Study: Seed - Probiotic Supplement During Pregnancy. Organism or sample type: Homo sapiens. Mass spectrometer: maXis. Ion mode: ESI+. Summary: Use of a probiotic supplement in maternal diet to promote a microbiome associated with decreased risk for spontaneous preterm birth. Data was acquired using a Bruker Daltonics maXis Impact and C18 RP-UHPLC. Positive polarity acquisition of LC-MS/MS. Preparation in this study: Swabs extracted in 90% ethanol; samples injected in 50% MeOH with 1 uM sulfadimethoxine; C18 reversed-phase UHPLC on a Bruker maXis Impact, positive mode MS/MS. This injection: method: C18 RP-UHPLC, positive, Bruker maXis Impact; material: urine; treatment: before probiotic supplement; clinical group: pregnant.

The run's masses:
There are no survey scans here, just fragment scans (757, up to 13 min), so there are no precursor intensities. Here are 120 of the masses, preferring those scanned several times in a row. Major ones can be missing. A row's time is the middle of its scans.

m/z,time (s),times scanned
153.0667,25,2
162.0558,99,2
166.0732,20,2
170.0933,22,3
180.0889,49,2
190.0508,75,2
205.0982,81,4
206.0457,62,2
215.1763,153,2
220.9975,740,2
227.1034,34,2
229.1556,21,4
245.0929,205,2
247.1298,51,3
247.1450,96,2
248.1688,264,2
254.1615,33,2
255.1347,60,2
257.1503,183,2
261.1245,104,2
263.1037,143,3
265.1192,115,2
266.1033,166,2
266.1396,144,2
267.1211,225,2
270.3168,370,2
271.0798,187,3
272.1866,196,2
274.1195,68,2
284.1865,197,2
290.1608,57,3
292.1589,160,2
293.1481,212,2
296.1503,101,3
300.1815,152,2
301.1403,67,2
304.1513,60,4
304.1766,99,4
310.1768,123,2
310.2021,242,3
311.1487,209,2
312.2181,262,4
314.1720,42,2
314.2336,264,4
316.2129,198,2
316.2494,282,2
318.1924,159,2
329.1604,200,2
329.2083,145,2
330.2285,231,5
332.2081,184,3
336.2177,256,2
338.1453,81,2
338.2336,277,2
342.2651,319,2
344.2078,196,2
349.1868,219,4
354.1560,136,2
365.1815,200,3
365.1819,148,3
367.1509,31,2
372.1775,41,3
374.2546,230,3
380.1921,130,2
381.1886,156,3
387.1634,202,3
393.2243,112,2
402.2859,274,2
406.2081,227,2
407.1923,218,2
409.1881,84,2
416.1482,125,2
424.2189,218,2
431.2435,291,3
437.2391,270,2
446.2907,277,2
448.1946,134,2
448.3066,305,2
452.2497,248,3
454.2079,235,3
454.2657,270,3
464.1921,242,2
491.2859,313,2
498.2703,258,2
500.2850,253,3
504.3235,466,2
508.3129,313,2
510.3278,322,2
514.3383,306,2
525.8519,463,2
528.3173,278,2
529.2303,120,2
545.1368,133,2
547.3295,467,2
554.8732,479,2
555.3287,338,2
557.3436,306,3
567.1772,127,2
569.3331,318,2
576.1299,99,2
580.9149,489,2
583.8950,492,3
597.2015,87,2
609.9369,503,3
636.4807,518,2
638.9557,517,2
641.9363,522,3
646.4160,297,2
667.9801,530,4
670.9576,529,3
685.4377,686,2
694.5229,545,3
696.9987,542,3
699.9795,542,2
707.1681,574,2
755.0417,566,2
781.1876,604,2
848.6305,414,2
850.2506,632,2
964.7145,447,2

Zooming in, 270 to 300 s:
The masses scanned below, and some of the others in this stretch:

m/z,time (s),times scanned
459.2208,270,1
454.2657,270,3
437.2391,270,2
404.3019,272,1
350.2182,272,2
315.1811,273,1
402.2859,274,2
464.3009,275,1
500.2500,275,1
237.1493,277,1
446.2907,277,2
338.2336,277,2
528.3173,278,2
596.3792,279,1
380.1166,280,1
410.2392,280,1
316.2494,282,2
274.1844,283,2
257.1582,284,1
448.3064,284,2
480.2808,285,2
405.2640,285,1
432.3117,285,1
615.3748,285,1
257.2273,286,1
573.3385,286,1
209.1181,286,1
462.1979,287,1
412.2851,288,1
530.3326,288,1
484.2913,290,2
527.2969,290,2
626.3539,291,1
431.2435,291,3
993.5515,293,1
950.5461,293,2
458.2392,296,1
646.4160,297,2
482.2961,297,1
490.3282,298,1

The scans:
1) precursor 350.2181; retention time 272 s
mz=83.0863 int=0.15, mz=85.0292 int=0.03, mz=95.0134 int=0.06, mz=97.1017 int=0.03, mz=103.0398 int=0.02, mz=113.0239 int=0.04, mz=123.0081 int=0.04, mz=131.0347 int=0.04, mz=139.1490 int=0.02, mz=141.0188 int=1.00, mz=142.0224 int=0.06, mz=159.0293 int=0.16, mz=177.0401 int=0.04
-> Ion C16H32NO7+, likely [M+NH4]+ of C16H28O7; structure open. Confidence 0.99.
Structure candidates for C16H28O7 [M+NH4]+, most likely first:
- CC1CCC(C(C)C)C(OC2OC(C(=O)O)C(O)C(O)C2O)C1 0.27
- none of these 0.73
Annotated peaks:
- 83.0863 = C6H11+
- 95.0134 = C5H3O2+
- 113.0239 = C5H5O3+
- 141.0188 = C6H5O4+
- 159.0293 = C6H7O5+
- 177.0401 = C6H9O6+

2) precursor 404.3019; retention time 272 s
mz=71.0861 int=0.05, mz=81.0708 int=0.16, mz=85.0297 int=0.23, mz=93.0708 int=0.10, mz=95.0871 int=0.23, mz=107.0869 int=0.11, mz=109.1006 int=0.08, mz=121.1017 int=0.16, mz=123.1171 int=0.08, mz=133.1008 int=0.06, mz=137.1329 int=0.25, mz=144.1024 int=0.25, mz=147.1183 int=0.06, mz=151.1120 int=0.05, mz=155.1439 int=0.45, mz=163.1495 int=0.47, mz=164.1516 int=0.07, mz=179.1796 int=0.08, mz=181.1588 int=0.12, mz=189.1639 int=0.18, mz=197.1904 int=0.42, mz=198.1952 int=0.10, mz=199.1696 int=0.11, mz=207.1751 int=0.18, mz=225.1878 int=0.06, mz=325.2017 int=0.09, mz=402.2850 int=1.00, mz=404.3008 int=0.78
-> Tentative composition C21H42NO6+. Confidence 0.55.
Annotated peaks:
- 71.0861 = C5H11+
- 81.0708 = C6H9+
- 85.0297 = C4H5O2+
- 93.0708 = C7H9+
- 107.0869 = C8H11+
- 121.1017 = C9H13+
- 123.1171 = C9H15+
- 137.1329 = C10H17+
- 144.1024 = C7H14NO2+
- 147.1183 = C11H15+
- 151.1120 = C10H15O+
- 155.1439 = C10H19O+
- 163.1495 = C12H19+
- 179.1796 = C13H23+
- 181.1588 = C12H21O+
- 189.1639 = C14H21+
- 197.1904 = C13H25O+
- 199.1696 = C12H23O2+
- 207.1751 = C14H23O+
- 404.3008 = C21H42NO6+ precursor

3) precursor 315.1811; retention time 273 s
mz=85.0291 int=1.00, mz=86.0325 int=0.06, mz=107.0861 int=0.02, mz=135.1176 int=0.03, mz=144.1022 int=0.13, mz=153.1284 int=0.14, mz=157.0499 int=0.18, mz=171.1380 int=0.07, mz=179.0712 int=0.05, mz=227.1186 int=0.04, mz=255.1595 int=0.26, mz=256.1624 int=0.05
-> Mass differences fit C2H4O2 to 255.1595, C6H10O5 to 153.1284. Fragments with one fitting formula: 153.1284 C10H17O+, 85.0291 C4H5O2+. No confident formula. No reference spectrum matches.

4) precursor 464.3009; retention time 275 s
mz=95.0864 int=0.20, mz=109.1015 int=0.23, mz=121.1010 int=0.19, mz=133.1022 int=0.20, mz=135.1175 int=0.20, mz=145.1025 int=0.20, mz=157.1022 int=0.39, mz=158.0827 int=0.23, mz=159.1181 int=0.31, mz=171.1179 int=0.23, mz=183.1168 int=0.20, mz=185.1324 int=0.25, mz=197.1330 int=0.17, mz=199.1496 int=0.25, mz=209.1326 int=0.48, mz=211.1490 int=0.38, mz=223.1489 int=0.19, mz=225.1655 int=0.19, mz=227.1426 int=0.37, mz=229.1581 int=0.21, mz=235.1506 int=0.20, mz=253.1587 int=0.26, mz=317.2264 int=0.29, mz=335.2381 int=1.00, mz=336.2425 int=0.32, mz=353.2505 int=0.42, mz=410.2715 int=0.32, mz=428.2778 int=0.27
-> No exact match. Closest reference: glycocholic acid, CC(CCC(=O)NCC(=O)O)C1CCC2C3C(O)CC4CC(O)CCC4(C)C3CC(O)C12C ([M+H]+ 466.3163), shifted by -2.0157 (-H2). Likely C26H41NO6, observed as [M+H]+. Treat the relationship as a lead only.
Annotated peaks:
- 133.1022 = C10H13+
- 135.1175 = C10H15+
- 145.1025 = C11H13+
- 157.1022 = C12H13+
- 158.0827 = C7H12NO3+
- 159.1181 = C12H15+
- 171.1179 = C13H15+
- 183.1168 = C14H15+
- 197.1330 = C15H17+
- 199.1496 = C15H19+
- 209.1326 = C16H17+
- 211.1490 = C16H19+
- 223.1489 = C17H19+
- 225.1655 = C17H21+
- 235.1506 = C18H19+
- 253.1587 = C18H21O+
- 317.2264 = C24H29+
- 335.2381 = C24H31O+
- 353.2505 = C24H33O2+
- 410.2715 = C26H36NO3+ (3 H2O lost)

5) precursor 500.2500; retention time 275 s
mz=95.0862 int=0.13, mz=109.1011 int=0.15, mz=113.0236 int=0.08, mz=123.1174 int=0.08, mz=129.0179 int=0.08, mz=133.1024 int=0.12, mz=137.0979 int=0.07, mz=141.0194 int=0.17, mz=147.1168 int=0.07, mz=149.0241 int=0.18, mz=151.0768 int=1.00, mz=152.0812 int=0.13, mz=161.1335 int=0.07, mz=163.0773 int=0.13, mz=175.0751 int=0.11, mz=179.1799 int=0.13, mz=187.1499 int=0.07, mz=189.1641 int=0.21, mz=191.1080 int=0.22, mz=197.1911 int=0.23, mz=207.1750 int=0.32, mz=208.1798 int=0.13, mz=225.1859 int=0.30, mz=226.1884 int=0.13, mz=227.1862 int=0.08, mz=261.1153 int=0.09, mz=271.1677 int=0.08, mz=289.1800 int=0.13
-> Ion C24H38NO10+, likely [M+NH4]+ of C24H34O10; structure open. A better scan would help confirm this. Confidence 0.88.
Annotated peaks:
- 95.0862 = C7H11+
- 109.1011 = C8H13+
- 113.0236 = C5H5O3+
- 123.1174 = C9H15+
- 133.1024 = C10H13+
- 141.0194 = C6H5O4+
- 147.1168 = C11H15+
- 149.0241 = C8H5O3+
- 151.0768 = C9H11O2+
- 161.1335 = C12H17+
- 179.1799 = C13H23+
- 187.1499 = C14H19+
- 189.1641 = C14H21+
- 191.1080 = C12H15O2+
- 197.1911 = C13H25O+
- 207.1750 = C14H23O+
- 225.1859 = C14H25O2+
- 289.1800 = C18H25O3+

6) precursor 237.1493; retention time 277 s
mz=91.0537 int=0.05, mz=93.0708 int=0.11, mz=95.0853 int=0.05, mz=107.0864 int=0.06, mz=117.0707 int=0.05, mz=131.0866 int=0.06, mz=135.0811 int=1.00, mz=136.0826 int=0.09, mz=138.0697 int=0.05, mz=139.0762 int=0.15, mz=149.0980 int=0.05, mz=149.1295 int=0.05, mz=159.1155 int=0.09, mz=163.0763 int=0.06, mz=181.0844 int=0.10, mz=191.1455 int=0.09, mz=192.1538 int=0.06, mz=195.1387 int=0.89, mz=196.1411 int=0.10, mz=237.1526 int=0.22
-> Ion formula C14H21O3+; adduct and structure open. Confidence 1.00.
Annotated peaks:
- 91.0537 = C7H7+
- 93.0708 = C7H9+
- 95.0853 = C7H11+
- 107.0864 = C8H11+
- 117.0707 = C9H9+
- 131.0866 = C10H11+
- 135.0811 = C9H11O+
- 139.0762 = C8H11O2+ (C6H10O lost)
- 163.0763 = C10H11O2+ (C4H10O lost)
- 195.1387 = C12H19O2+ (C2H2O lost)
- 237.1526 = C14H21O3+ precursor

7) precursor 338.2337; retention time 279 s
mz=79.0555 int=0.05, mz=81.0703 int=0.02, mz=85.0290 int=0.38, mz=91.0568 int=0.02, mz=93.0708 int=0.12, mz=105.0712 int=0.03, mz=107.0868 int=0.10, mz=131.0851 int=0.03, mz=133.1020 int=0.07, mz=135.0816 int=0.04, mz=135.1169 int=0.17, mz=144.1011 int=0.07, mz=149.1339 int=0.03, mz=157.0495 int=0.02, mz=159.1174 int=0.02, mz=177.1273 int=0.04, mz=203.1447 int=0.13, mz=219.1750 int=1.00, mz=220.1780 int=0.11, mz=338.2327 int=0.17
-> Ion formula C19H32NO4+; adduct and structure open. Confidence 0.97.
Annotated peaks:
- 79.0555 = C6H7+
- 85.0290 = C4H5O2+
- 93.0708 = C7H9+
- 107.0868 = C8H11+
- 133.1020 = C10H13+
- 135.1169 = C10H15+
- 203.1447 = C14H19O+
- 219.1750 = C15H23O+
- 338.2327 = C19H32NO4+ precursor

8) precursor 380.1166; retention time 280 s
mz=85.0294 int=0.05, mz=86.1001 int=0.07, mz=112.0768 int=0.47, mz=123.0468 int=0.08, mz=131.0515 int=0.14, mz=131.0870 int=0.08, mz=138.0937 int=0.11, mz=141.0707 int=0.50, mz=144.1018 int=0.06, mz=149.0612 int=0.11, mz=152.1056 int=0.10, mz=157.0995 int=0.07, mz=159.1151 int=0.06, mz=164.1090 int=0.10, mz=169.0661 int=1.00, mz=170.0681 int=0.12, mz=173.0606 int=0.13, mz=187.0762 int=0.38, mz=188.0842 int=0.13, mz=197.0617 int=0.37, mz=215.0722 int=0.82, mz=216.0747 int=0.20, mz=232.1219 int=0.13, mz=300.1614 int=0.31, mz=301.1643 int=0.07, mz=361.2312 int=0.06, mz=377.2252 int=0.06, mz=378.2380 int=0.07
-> Ion C18H22NO6S+, likely [M+H]+ of C18H21NO6S; structure open. Confidence 0.91.
Annotated peaks:
- 85.0294 = C4H5O2+
- 112.0768 = C6H10NO+
- 131.0870 = C10H11+
- 141.0707 = C11H9+
- 144.1018 = C7H14NO2+
- 149.0612 = C9H9O2+
- 169.0661 = C12H9O+
- 173.0606 = C11H9O2+
- 187.0762 = C12H11O2+
- 188.0842 = C12H12O2+•
- 197.0617 = C13H9O2+
- 215.0722 = C13H11O3+
- 300.1614 = C18H22NO3+ (SO3 lost)

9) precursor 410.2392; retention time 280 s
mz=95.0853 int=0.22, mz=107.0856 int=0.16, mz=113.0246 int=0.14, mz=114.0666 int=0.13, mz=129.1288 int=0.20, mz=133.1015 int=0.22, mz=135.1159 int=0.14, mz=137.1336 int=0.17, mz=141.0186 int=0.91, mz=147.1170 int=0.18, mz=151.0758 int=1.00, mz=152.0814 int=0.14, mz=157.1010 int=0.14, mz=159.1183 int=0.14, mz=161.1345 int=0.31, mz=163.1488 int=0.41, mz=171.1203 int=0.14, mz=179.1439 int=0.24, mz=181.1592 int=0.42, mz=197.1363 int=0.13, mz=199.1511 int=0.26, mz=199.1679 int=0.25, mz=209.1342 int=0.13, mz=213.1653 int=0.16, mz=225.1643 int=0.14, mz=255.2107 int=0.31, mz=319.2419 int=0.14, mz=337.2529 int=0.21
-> Fragments with one fitting formula: 163.1488 C12H19+, 159.1183 C12H15+, 147.1170 C11H15+, 137.1336 C10H17+, 133.1015 C10H13+, 129.1288 C8H17O+, 114.0666 C4H8N3O+, 113.0246 C5H5O3+, 107.0856 C8H11+, 95.0853 C7H11+. No confident formula. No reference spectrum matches.

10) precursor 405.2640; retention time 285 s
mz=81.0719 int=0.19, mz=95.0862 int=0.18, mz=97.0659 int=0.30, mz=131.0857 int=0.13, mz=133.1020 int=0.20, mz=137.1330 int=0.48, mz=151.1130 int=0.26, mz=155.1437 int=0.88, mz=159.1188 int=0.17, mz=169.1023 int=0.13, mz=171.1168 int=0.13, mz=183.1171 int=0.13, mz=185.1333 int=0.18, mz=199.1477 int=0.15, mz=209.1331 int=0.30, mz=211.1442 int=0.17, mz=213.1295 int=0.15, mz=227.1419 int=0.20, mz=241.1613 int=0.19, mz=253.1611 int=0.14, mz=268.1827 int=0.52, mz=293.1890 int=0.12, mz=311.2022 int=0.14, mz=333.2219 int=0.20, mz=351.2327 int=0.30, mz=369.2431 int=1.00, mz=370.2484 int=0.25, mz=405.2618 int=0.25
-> Ion C24H37O5+, likely [M+H]+ of C24H36O5; structure open. Confidence 0.88.
Structure candidates for C24H36O5 [M+H]+, most likely first:
- 7alpha,12alpha-dihydroxy-3-oxochol-4-en-24-oate, CC(CCC(=O)O)C1CCC2C3C(O)CC4=CC(=O)CCC4(C)C3CC(O)C12C 0.44
- 3alpha,12alpha-Dihydroxy-6-oxo-5beta-chol-7-en-24-oic Acid, CC(CCC(=O)O)C1CCC2C3=CC(=O)C4CC(O)CCC4(C)C3CC(O)C21C 0.16
- none of these 0.40
Annotated peaks:
- 95.0862 = C7H11+
- 97.0659 = C6H9O+
- 131.0857 = C10H11+
- 133.1020 = C10H13+
- 137.1330 = C10H17+
- 151.1130 = C10H15O+
- 155.1437 = C10H19O+
- 169.1023 = C13H13+
- 171.1168 = C13H15+
- 183.1171 = C14H15+
- 185.1333 = C14H17+
- 209.1331 = C16H17+
- 213.1295 = C15H17O+
- 241.1613 = C17H21O+
- 268.1827 = C19H24O+•
- 311.2022 = C21H27O2+
- 333.2219 = C24H29O+
- 351.2327 = C24H31O2+ (3 H2O lost)
- 369.2431 = C24H33O3+ (2 H2O lost)
- 405.2618 = C24H37O5+ precursor

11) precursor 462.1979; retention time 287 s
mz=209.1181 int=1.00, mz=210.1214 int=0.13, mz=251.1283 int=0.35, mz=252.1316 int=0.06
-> Ion C20H32NO11+, likely [M+NH4]+ of C20H28O11; structure open. Confidence 0.99.
Annotated peaks:
- 209.1181 = C12H17O3+
- 251.1283 = C14H19O4+

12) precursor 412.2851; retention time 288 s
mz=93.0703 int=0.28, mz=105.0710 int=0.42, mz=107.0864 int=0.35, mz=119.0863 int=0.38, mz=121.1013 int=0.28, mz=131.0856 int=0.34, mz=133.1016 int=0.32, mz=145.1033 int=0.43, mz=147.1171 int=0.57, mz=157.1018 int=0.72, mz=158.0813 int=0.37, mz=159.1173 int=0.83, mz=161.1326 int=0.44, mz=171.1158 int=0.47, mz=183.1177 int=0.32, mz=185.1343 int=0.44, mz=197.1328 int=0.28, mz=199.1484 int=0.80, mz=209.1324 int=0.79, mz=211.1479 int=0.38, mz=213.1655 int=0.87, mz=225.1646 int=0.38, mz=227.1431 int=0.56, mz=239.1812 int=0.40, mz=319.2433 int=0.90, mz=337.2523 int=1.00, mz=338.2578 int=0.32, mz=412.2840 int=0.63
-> Mass differences fit C2H5NO2 to 337.2523. Fragments with one fitting formula: 161.1326 C12H17+, 159.1173 C12H15+, 157.1018 C12H13+, 147.1171 C11H15+, 133.1016 C10H13+, 131.0856 C10H11+, 121.1013 C9H13+, 119.0863 C9H11+, 107.0864 C8H11+, 105.0710 C8H9+, 93.0703 C7H9+. No confident formula. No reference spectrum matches.

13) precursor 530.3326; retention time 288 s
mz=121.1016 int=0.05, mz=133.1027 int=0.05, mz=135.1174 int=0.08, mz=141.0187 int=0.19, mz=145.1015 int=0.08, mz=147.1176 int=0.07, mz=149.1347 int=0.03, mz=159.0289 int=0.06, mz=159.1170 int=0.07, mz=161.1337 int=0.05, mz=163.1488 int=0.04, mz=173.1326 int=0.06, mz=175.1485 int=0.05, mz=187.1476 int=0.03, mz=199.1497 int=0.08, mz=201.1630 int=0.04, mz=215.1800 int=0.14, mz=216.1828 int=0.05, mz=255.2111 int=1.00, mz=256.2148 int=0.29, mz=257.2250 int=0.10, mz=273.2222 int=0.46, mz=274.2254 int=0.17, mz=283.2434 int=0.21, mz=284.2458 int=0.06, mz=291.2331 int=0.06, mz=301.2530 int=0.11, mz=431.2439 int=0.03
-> Ion C27H48NO9+, likely [M+NH4]+ of C27H44O9; structure open. Confidence 0.92.
Annotated peaks:
- 121.1016 = C9H13+
- 133.1027 = C10H13+
- 135.1174 = C10H15+
- 141.0187 = C6H5O4+
- 145.1015 = C11H13+
- 147.1176 = C11H15+
- 159.0289 = C6H7O5+
- 159.1170 = C12H15+
- 161.1337 = C12H17+
- 163.1488 = C12H19+
- 173.1326 = C13H17+
- 175.1485 = C13H19+
- 199.1497 = C15H19+
- 215.1800 = C16H23+
- 255.2111 = C19H27+
- 273.2222 = C19H29O+
- 283.2434 = C21H31+
- 291.2331 = C19H31O2+
- 301.2530 = C21H33O+

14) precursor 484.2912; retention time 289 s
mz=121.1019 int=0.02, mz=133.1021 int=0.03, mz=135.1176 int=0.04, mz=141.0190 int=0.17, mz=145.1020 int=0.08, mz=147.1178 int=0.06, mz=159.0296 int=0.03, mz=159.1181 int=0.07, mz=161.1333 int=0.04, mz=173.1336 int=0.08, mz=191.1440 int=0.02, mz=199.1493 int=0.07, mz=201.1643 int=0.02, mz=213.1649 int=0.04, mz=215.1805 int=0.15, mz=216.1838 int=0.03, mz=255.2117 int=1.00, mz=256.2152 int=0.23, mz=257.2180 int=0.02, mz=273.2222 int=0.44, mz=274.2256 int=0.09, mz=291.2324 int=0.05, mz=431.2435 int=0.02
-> [M+NH4]+ of C25H38O8; probably Androsterone glucuronide, CC12CCC3C(CCC4CC(OC5OC(C(=O)O)C(O)C(O)C5O)CCC43C)C1CCC2=O or a near isomer. Confidence 0.75.
Annotated peaks:
- 141.0190 = C6H5O4+
- 145.1020 = C11H13+
- 147.1178 = C11H15+
- 159.1181 = C12H15+
- 161.1333 = C12H17+
- 173.1336 = C13H17+
- 199.1493 = C15H19+
- 215.1805 = C16H23+
- 255.2117 = C19H27+
- 273.2222 = C19H29O+
- 291.2324 = C19H31O2+

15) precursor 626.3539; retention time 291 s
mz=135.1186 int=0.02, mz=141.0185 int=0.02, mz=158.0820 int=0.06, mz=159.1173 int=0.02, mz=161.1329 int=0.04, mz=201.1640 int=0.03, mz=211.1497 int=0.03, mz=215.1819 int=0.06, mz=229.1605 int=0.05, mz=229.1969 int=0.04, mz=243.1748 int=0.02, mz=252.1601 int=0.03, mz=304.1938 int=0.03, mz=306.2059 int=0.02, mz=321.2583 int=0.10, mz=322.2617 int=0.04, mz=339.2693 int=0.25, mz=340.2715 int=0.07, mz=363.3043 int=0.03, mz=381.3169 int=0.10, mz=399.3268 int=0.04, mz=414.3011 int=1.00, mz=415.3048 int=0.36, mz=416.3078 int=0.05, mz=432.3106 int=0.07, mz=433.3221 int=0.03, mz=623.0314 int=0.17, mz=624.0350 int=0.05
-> Ion C32H52NO11+, likely [M+H]+ of C32H51NO11; structure open. Confidence 0.92.
Structure candidates for C32H51NO11 [M+H]+, most likely first:
- Glycochenodeoxycholic acid 3-glucuronide, CC(CCC(=O)NCC(=O)O)C1CCC2C3C(O)CC4CC(OC5OC(C(=O)O)C(O)C(O)C5O)CCC4(C)C3CCC12C 0.23
- CC(CCC(=O)NCC(=O)O)C1CCC2C3CCC4CC(OC5OC(C(=O)O)C(O)C(O)C5O)CCC4(C)C3CC(O)C12C (in silico) 0.08
- none of these 0.69
Annotated peaks:
- 158.0820 = C7H12NO3+
- 229.1605 = C16H21O+
- 321.2583 = C24H33+
- 339.2693 = C24H35O+
- 381.3169 = C27H41O+
- 399.3268 = C27H43O2+
- 414.3011 = C26H40NO3+

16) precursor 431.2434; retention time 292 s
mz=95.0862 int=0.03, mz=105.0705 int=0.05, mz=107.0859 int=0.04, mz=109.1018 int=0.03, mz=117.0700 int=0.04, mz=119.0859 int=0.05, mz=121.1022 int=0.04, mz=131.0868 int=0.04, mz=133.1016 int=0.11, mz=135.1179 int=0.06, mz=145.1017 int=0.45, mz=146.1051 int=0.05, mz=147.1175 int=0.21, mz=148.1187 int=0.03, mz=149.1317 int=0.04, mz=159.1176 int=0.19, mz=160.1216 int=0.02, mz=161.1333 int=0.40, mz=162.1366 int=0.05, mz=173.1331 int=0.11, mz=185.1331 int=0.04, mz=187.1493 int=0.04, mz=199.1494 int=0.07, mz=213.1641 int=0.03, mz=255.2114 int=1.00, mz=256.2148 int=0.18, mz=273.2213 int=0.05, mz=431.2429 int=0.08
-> Appears at about the same time as scan 14, and the two masses fit one molecule, C25H38O8, as [M+NH4]+ there and [M+H-2H2O]+ here. So this ion is probably C25H35O6+.
Annotated peaks:
- 105.0705 = C8H9+
- 119.0859 = C9H11+
- 131.0868 = C10H11+
- 133.1016 = C10H13+
- 135.1179 = C10H15+
- 145.1017 = C11H13+
- 147.1175 = C11H15+
- 159.1176 = C12H15+
- 161.1333 = C12H17+
- 173.1331 = C13H17+
- 187.1493 = C14H19+
- 199.1494 = C15H19+
- 255.2114 = C19H27+
- 273.2213 = C19H29O+
- 431.2429 = C25H35O6+ precursor

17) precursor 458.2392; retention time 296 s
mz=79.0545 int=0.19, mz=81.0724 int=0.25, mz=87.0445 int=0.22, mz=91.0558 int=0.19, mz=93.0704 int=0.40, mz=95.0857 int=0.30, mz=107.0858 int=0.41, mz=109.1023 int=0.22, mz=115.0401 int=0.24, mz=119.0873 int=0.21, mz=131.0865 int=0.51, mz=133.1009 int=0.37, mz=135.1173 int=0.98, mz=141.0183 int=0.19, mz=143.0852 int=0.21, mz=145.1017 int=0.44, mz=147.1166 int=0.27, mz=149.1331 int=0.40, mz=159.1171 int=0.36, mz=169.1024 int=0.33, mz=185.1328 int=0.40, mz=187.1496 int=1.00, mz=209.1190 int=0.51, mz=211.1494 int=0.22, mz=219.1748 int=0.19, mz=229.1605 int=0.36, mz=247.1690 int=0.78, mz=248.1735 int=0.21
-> Tentative composition C22H36NO9+. Confidence 0.63.
Annotated peaks:
- 79.0545 = C6H7+
- 87.0445 = C4H7O2+
- 93.0704 = C7H9+
- 95.0857 = C7H11+
- 107.0858 = C8H11+
- 109.1023 = C8H13+
- 115.0401 = C5H7O3+
- 131.0865 = C10H11+
- 135.1173 = C10H15+
- 141.0183 = C6H5O4+
- 145.1017 = C11H13+
- 147.1166 = C11H15+
- 149.1331 = C11H17+
- 159.1171 = C12H15+
- 169.1024 = C13H13+
- 185.1328 = C14H17+
- 187.1496 = C14H19+
- 209.1190 = C12H17O3+
- 211.1494 = C16H19+
- 219.1748 = C15H23O+
- 229.1605 = C16H21O+

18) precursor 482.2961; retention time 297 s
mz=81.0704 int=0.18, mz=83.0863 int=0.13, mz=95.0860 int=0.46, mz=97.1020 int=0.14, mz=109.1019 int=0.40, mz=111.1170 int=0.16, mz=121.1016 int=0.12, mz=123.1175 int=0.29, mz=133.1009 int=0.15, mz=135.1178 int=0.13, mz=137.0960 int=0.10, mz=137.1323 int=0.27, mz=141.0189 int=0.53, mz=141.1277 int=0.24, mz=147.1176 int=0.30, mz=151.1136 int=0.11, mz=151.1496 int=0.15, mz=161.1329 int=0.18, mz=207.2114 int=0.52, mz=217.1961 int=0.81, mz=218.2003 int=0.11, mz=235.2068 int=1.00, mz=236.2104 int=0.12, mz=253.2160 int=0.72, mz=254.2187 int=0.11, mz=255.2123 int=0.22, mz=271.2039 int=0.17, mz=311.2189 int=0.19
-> Ion C22H44NO10+, likely [M+NH4]+ of C22H40O10; structure open. Confidence 0.99.
Annotated peaks:
- 81.0704 = C6H9+
- 83.0863 = C6H11+
- 95.0860 = C7H11+
- 97.1020 = C7H13+
- 109.1019 = C8H13+
- 111.1170 = C8H15+
- 121.1016 = C9H13+
- 123.1175 = C9H15+
- 133.1009 = C10H13+
- 135.1178 = C10H15+
- 137.0960 = C9H13O+
- 137.1323 = C10H17+
- 141.0189 = C6H5O4+
- 141.1277 = C9H17O+
- 147.1176 = C11H15+
- 151.1496 = C11H19+
- 161.1329 = C12H17+
- 207.2114 = C15H27+
- 217.1961 = C16H25+
- 235.2068 = C16H27O+
- 255.2123 = C19H27+

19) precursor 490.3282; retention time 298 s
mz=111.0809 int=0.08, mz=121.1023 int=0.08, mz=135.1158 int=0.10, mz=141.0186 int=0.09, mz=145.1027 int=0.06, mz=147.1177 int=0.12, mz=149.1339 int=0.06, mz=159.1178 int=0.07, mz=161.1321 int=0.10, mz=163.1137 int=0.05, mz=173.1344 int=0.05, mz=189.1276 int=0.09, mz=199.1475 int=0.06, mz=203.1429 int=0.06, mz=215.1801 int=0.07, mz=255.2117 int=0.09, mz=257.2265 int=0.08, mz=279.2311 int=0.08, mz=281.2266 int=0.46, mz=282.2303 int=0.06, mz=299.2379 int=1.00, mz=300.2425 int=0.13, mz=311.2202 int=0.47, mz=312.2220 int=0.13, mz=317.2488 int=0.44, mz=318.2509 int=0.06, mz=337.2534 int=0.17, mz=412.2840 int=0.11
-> Fragments with one fitting formula: 173.1344 C13H17+, 159.1178 C12H15+, 149.1339 C11H17+, 147.1177 C11H15+, 145.1027 C11H13+, 121.1023 C9H13+. Ranked ion formulas (unconfirmed): C23H50NNaO6P+, score 0.25. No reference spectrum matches.

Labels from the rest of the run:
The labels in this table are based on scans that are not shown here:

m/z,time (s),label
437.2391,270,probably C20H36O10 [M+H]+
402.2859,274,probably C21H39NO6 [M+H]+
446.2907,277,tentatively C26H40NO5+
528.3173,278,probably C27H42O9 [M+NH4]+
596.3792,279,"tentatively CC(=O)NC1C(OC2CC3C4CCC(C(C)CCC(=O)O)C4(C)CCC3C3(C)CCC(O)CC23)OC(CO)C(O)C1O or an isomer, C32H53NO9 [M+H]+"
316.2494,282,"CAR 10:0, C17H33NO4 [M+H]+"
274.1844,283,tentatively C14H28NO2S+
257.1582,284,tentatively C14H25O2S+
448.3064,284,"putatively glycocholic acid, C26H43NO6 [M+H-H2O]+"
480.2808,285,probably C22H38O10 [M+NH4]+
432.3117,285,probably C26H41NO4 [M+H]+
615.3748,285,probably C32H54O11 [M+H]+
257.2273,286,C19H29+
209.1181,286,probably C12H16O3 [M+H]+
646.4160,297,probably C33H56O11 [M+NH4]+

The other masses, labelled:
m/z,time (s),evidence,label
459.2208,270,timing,probably [M+Na]+ of the molecule that gives 437.2391 (C20H36O10)
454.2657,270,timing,probably [M+NH4]+ of the molecule that gives 437.2391 (C20H36O10)
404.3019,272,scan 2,tentatively C21H42NO6+
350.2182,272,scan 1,probably C16H28O7 [M+NH4]+
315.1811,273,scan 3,unlabelled
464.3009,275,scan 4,probably C26H41NO6 [M+H]+
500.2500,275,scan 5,probably C24H34O10 [M+NH4]+
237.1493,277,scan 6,C14H21O3+
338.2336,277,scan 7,C19H32NO4+
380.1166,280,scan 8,probably C18H21NO6S [M+H]+
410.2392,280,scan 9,unlabelled
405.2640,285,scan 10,probably C24H36O5 [M+H]+
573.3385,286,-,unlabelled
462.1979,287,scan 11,probably C20H28O11 [M+NH4]+
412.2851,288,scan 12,unlabelled
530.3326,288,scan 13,probably C27H44O9 [M+NH4]+
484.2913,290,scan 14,"likely Androsterone glucuronide or an isomer, C25H38O8 [M+NH4]+"
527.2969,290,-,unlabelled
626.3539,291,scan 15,probably C32H51NO11 [M+H]+
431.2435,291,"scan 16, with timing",probably [M+H-2H2O]+ of the molecule that gives 484.2913 (likely Androsterone glucuronide or an isomer)
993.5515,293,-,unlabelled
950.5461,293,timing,probably [2M+NH4]+ of the molecule that gives 484.2913 (likely Androsterone glucuronide or an isomer)
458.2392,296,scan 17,tentatively C22H36NO9+
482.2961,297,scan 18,probably C22H40O10 [M+NH4]+
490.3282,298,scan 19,unlabelled

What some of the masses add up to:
- At 270 s, 3 masses probably come from one molecule, C20H36O10: 437.2391 [M+H]+, 459.2208 [M+Na]+ and 454.2657 [M+NH4]+.
- At 290 s, 3 masses probably come from one molecule, likely Androsterone glucuronide or an isomer (C25H38O8): 484.2913 [M+NH4]+, 431.2435 [M+H-2H2O]+ and 950.5461 [2M+NH4]+.